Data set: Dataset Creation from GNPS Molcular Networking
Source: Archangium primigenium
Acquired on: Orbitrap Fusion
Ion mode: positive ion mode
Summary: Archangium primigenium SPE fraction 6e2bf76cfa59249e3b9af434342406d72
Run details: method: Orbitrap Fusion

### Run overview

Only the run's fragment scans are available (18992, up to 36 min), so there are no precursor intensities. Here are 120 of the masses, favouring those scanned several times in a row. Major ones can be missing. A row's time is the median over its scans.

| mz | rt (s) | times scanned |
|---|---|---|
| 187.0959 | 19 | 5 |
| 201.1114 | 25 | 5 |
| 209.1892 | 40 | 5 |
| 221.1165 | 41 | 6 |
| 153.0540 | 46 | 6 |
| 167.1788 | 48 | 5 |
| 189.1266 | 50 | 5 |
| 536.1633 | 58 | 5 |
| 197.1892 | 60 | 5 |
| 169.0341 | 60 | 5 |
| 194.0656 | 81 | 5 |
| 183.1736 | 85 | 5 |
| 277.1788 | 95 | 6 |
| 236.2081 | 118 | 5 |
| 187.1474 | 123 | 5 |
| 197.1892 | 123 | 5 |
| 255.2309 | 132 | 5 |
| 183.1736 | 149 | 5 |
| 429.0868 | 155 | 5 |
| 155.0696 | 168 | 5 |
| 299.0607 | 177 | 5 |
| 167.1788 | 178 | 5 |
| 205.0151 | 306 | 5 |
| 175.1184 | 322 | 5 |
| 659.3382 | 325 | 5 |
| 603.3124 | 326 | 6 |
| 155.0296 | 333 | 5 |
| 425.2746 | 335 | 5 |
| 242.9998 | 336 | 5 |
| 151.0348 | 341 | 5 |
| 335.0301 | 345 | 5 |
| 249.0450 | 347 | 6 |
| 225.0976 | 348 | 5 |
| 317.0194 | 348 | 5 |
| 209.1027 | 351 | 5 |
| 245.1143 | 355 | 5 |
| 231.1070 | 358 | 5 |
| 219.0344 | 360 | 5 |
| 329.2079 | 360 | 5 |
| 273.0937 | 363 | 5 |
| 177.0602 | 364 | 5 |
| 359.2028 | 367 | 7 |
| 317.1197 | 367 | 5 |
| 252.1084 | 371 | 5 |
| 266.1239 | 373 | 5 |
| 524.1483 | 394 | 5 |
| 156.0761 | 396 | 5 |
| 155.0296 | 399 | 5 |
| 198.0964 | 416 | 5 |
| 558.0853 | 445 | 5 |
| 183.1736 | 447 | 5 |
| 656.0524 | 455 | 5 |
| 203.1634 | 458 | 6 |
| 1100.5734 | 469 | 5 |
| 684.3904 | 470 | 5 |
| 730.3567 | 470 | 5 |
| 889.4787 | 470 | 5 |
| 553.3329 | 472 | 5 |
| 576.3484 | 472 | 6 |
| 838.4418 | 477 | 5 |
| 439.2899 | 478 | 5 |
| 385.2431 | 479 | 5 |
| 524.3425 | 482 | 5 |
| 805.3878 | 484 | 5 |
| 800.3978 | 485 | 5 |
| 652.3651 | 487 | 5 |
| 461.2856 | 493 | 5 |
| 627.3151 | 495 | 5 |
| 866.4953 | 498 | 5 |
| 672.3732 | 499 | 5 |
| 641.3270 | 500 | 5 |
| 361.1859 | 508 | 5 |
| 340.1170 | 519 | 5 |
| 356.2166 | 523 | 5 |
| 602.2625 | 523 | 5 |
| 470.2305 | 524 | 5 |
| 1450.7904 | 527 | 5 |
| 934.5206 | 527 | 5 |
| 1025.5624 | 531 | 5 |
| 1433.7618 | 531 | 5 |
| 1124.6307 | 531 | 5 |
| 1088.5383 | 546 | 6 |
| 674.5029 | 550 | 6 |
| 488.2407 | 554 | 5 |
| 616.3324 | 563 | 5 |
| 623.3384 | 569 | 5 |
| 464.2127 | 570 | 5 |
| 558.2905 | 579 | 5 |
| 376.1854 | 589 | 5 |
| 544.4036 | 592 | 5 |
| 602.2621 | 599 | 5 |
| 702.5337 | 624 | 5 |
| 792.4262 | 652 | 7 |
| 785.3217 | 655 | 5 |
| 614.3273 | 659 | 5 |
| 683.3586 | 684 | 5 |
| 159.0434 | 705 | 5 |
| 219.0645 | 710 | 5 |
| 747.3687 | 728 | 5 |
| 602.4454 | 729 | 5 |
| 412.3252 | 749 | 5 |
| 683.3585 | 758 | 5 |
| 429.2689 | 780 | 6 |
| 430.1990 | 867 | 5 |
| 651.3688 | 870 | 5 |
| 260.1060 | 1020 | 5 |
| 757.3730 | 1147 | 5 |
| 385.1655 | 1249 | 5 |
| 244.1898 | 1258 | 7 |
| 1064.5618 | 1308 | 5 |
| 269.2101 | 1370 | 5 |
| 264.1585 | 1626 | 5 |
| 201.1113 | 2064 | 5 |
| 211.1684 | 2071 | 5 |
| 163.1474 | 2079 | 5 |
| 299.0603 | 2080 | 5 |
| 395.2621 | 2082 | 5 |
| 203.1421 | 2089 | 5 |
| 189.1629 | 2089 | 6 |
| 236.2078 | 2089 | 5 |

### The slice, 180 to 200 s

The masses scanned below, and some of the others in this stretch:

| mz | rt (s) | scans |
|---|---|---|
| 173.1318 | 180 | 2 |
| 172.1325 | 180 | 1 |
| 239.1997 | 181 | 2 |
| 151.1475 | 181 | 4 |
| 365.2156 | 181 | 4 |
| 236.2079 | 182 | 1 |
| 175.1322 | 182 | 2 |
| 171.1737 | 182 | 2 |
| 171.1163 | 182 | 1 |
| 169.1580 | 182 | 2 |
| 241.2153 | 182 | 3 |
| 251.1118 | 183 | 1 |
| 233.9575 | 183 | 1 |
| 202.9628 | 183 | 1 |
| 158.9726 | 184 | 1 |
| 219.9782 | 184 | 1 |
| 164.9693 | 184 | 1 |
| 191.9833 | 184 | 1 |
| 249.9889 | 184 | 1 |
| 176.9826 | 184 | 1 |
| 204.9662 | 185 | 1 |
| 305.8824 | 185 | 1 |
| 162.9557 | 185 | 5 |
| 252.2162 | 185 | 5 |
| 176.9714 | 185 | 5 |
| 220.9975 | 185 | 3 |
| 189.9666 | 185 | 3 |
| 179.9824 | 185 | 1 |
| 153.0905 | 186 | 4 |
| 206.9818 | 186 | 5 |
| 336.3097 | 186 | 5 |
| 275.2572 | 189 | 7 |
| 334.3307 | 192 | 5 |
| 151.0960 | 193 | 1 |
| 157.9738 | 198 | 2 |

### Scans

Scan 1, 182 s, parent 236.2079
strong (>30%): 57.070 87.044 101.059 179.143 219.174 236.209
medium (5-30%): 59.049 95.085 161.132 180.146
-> Likely formula C16H26O ([M+H]+, ion C16H27O+). The selected precursor is its M+1 isotope peak.

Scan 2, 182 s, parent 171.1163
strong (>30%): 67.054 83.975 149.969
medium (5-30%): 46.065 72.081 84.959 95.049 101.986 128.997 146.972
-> Small ions: 67.054 C5H7+.

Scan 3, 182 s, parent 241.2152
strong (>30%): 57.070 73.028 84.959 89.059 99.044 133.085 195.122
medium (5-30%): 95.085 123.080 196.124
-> Small ions: 99.044 C5H7O2+, 95.085 C7H11+, 89.059 C4H9O2+, 73.028 C3H5O2+, 57.070 C4H9+. Possible markers: 89.059 (polyethylene glycol unit).

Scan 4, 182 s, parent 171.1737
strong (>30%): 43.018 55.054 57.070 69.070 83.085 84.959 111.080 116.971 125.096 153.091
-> Likely formula C11H22O ([M+H]+, ion C11H23O+).

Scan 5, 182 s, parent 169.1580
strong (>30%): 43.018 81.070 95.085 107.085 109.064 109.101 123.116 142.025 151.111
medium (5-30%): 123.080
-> Likely formula C11H20O ([M+H]+, ion C11H21O+).
Peak assignments: 123.116: C9H15+ | 109.101: C8H13+ | 107.085: C8H11+ | 95.085: C7H11+ | 81.070: C6H9+ | 43.018: C2H3O+

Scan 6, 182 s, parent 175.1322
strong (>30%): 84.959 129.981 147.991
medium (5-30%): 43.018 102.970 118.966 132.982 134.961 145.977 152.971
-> Likely formula C9H18O3 ([M+H]+, ion C9H19O3+). Much of the strong signal is not assigned to this ion.

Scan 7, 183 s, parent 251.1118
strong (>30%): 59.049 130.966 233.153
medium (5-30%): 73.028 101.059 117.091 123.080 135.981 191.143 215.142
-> Ion formula probably C10H19O7+. This ion alone may not settle the call.
Peak assignments: 123.080: C8H11O+ | 117.091: C6H13O2+ | 101.059: C5H9O2+ | 73.028: C3H5O2+ | 59.049: C3H7O+

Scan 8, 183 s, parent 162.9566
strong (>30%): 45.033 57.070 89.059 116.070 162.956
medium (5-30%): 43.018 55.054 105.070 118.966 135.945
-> Neutral losses: HCN to 135.945, CO2 to 118.966.

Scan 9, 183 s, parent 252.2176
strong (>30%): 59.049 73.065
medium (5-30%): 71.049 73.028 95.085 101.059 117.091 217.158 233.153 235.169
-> No annotation.

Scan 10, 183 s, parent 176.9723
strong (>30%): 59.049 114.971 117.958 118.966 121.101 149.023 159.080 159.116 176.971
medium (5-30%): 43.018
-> No annotation.

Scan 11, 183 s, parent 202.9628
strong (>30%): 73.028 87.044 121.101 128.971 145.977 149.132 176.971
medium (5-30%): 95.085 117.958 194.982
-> No annotation.

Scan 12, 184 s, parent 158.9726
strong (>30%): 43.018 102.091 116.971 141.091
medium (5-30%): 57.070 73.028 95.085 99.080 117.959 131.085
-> No annotation.

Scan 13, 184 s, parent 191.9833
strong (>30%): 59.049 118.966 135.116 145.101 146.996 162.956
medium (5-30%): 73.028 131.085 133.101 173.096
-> Unassigned.

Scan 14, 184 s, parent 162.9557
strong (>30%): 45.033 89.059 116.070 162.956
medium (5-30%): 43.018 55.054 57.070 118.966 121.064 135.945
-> Neutral losses: HCN to 135.945, CO2 to 118.966.

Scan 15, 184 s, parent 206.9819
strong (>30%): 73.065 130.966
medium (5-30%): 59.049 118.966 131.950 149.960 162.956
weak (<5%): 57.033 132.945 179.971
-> Neutral losses: C2H5NO2 to 131.950.

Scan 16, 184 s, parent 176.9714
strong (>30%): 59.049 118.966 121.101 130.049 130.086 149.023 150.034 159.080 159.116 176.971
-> No annotation.

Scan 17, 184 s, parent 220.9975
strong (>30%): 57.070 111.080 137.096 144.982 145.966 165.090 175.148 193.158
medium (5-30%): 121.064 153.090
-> Neutral losses: C2H5NO2 to 145.966.

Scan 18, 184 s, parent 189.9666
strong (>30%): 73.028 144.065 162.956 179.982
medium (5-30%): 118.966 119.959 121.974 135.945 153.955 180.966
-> Likely inorganic or metal-containing ion.

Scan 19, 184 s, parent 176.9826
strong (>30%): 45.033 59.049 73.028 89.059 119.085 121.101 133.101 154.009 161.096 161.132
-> Unassigned.

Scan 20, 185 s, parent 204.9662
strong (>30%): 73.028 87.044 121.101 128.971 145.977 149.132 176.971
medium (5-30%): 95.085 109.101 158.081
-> Neutral losses: CO to 176.971.

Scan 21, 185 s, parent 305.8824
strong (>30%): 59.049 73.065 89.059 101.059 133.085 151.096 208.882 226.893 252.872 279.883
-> Small ions: 101.059 C5H9O2+, 89.059 C4H9O2+, 73.065 C4H9O+, 59.049 C3H7O+. Possible markers: 89.059 (polyethylene glycol unit).

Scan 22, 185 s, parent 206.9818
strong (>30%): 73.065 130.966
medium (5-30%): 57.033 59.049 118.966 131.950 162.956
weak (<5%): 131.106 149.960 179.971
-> Neutral losses: C2H5NO2 to 131.950.

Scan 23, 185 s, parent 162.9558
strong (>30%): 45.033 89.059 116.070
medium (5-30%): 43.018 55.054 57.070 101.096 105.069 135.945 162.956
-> Neutral losses: HCN to 135.945.

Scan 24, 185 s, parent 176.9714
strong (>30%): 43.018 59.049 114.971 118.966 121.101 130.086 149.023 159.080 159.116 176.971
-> No confident match or formula.

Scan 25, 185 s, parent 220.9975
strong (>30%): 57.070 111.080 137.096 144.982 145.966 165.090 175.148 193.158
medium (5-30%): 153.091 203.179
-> Neutral losses: C2H5NO2 to 145.966.

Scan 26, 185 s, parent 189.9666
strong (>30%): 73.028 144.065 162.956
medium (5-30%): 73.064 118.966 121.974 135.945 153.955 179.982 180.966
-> Likely inorganic or metal-containing ion.

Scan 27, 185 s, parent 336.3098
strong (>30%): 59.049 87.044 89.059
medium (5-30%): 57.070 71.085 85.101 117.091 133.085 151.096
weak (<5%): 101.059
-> [M+NH4]+ of C18H38O4; probably Triethylene Glycol Monododecyl Ether, CCCCCCCCCCCCOCCOCCOCCO or a near isomer. Class: Organooxygen compounds.
Peak assignments: 151.096: C6H15O4+ | 117.091: C6H13O2+ | 101.059: C5H9O2+ | 87.044: C4H7O2+ | 85.101: C6H13+ | 71.085: C5H11+ | 59.049: C3H7O+ | 57.070: C4H9+
Possible structures for C18H38O4 [M+NH4]+ (probability): Triethylene Glycol Monododecyl Ether, CCCCCCCCCCCCOCCOCCOCCO, p=0.50 | something else, p=0.50

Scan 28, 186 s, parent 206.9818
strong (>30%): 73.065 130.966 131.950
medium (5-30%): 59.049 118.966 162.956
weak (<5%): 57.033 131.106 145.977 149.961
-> Neutral losses: C2H5NO2 to 131.950.

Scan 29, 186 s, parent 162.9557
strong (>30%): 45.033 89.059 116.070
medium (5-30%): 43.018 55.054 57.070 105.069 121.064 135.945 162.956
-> Neutral losses: HCN to 135.945.

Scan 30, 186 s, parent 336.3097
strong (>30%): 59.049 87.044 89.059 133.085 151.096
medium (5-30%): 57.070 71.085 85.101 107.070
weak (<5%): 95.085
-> [M+NH4]+ of C18H38O4; a weak lead is Triethylene Glycol Monododecyl Ether, CCCCCCCCCCCCOCCOCCOCCO or something close to it. Class: Organooxygen compounds.
Peak assignments: 151.096: C6H15O4+ | 107.070: C4H11O3+ | 95.085: C7H11+ | 87.044: C4H7O2+ | 85.101: C6H13+ | 71.085: C5H11+ | 59.049: C3H7O+ | 57.070: C4H9+

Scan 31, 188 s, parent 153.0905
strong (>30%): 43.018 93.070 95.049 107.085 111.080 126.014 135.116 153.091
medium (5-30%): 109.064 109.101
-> Likely formula C9H12O2 ([M+H]+, ion C9H13O2+).
Peak assignments: 153.091: C9H13O2+ precursor | 111.080: C7H11O+ | 109.101: C8H13+ | 109.064: C7H9O+ | 107.085: C8H11+ | 95.049: C6H7O+ | 93.070: C7H9+ | 43.018: C2H3O+

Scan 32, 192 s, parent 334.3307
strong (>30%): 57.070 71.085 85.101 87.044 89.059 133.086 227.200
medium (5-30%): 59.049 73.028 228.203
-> Likely formula C19H40O3 ([M+NH4]+, ion C19H44NO3+).
Peak assignments: 87.044: C4H7O2+ | 85.101: C6H13+ | 73.028: C3H5O2+ | 71.085: C5H11+ | 59.049: C3H7O+ | 57.070: C4H9+
Possible structures for C19H40O3 [M+NH4]+ (probability): 2-(2-pentadecoxyethoxy)ethanol, CCCCCCCCCCCCCCCOCCOCCO, p=0.46 | something else, p=0.54

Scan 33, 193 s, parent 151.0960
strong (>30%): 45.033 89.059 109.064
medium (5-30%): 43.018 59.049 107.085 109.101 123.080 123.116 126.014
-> Likely formula C6H14O4 ([M+H]+, ion C6H15O4+).

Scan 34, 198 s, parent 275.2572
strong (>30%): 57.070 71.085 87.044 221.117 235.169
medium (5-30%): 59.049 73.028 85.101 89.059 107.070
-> Likely formula C16H34O3 ([M+H]+, ion C16H35O3+).
Peak assignments: 107.070: C4H11O3+ | 87.044: C4H7O2+ | 85.101: C6H13+ | 73.028: C3H5O2+ | 71.085: C5H11+ | 59.049: C3H7O+ | 57.070: C4H9+

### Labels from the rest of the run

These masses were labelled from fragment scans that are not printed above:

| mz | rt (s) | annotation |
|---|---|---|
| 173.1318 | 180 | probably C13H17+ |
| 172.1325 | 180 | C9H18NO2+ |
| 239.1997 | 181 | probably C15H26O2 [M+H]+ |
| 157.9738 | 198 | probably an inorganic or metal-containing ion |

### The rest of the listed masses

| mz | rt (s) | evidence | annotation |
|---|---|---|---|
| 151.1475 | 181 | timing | probably [M+H-H2O]+ of the molecule that gives 169.1580 (C11H20O) |
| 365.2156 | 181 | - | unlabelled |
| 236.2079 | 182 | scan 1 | perhaps an isotope peak of C16H27O+ |
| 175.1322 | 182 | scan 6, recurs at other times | probably C9H18O3 [M+H]+ (the spectrum may be mixed) (perhaps background, or a peak's tail) |
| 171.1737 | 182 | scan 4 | probably C11H22O [M+H]+ |
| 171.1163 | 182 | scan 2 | unlabelled |
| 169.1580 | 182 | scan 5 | probably C11H20O [M+H]+ |
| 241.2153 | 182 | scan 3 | unlabelled |
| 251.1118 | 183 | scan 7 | tentatively C10H19O7+ |
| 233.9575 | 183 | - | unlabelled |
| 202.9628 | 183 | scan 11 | unlabelled |
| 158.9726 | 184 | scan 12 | unlabelled |
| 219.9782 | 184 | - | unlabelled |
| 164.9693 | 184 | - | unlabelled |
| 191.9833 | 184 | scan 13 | unlabelled |
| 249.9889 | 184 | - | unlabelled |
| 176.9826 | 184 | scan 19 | unlabelled |
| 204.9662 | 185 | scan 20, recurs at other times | unlabelled (perhaps background, or a peak's tail) |
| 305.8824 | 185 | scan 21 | unlabelled |
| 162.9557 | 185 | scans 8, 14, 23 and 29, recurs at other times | unlabelled (perhaps background, or a peak's tail) |
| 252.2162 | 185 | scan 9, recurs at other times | unlabelled (perhaps background, or a peak's tail) |
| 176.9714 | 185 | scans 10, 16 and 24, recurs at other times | unlabelled (perhaps background, or a peak's tail) |
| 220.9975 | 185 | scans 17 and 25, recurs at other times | unlabelled (perhaps background, or a peak's tail) |
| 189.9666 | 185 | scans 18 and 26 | probably an inorganic or metal-containing ion |
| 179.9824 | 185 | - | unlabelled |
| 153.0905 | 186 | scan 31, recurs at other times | probably C9H12O2 [M+H]+ (perhaps background, or a peak's tail) |
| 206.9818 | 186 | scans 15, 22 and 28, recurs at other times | unlabelled (perhaps background, or a peak's tail) |
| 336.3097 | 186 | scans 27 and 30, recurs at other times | likely Triethylene Glycol Monododecyl Ether or an isomer, C18H38O4 [M+NH4]+, usually a lab contaminant (perhaps background, or a peak's tail) |
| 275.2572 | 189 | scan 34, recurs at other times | probably C16H34O3 [M+H]+ (perhaps background, or a peak's tail) |
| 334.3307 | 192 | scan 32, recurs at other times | probably C19H40O3 [M+NH4]+ (perhaps background, or a peak's tail) |
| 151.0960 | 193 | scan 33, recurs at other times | probably C6H14O4 [M+H]+ (perhaps background, or a peak's tail) |

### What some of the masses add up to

- At 182 s, 2 masses probably come from one molecule, C11H20O: 169.1580 [M+H]+ and 151.1475 [M+H-H2O]+.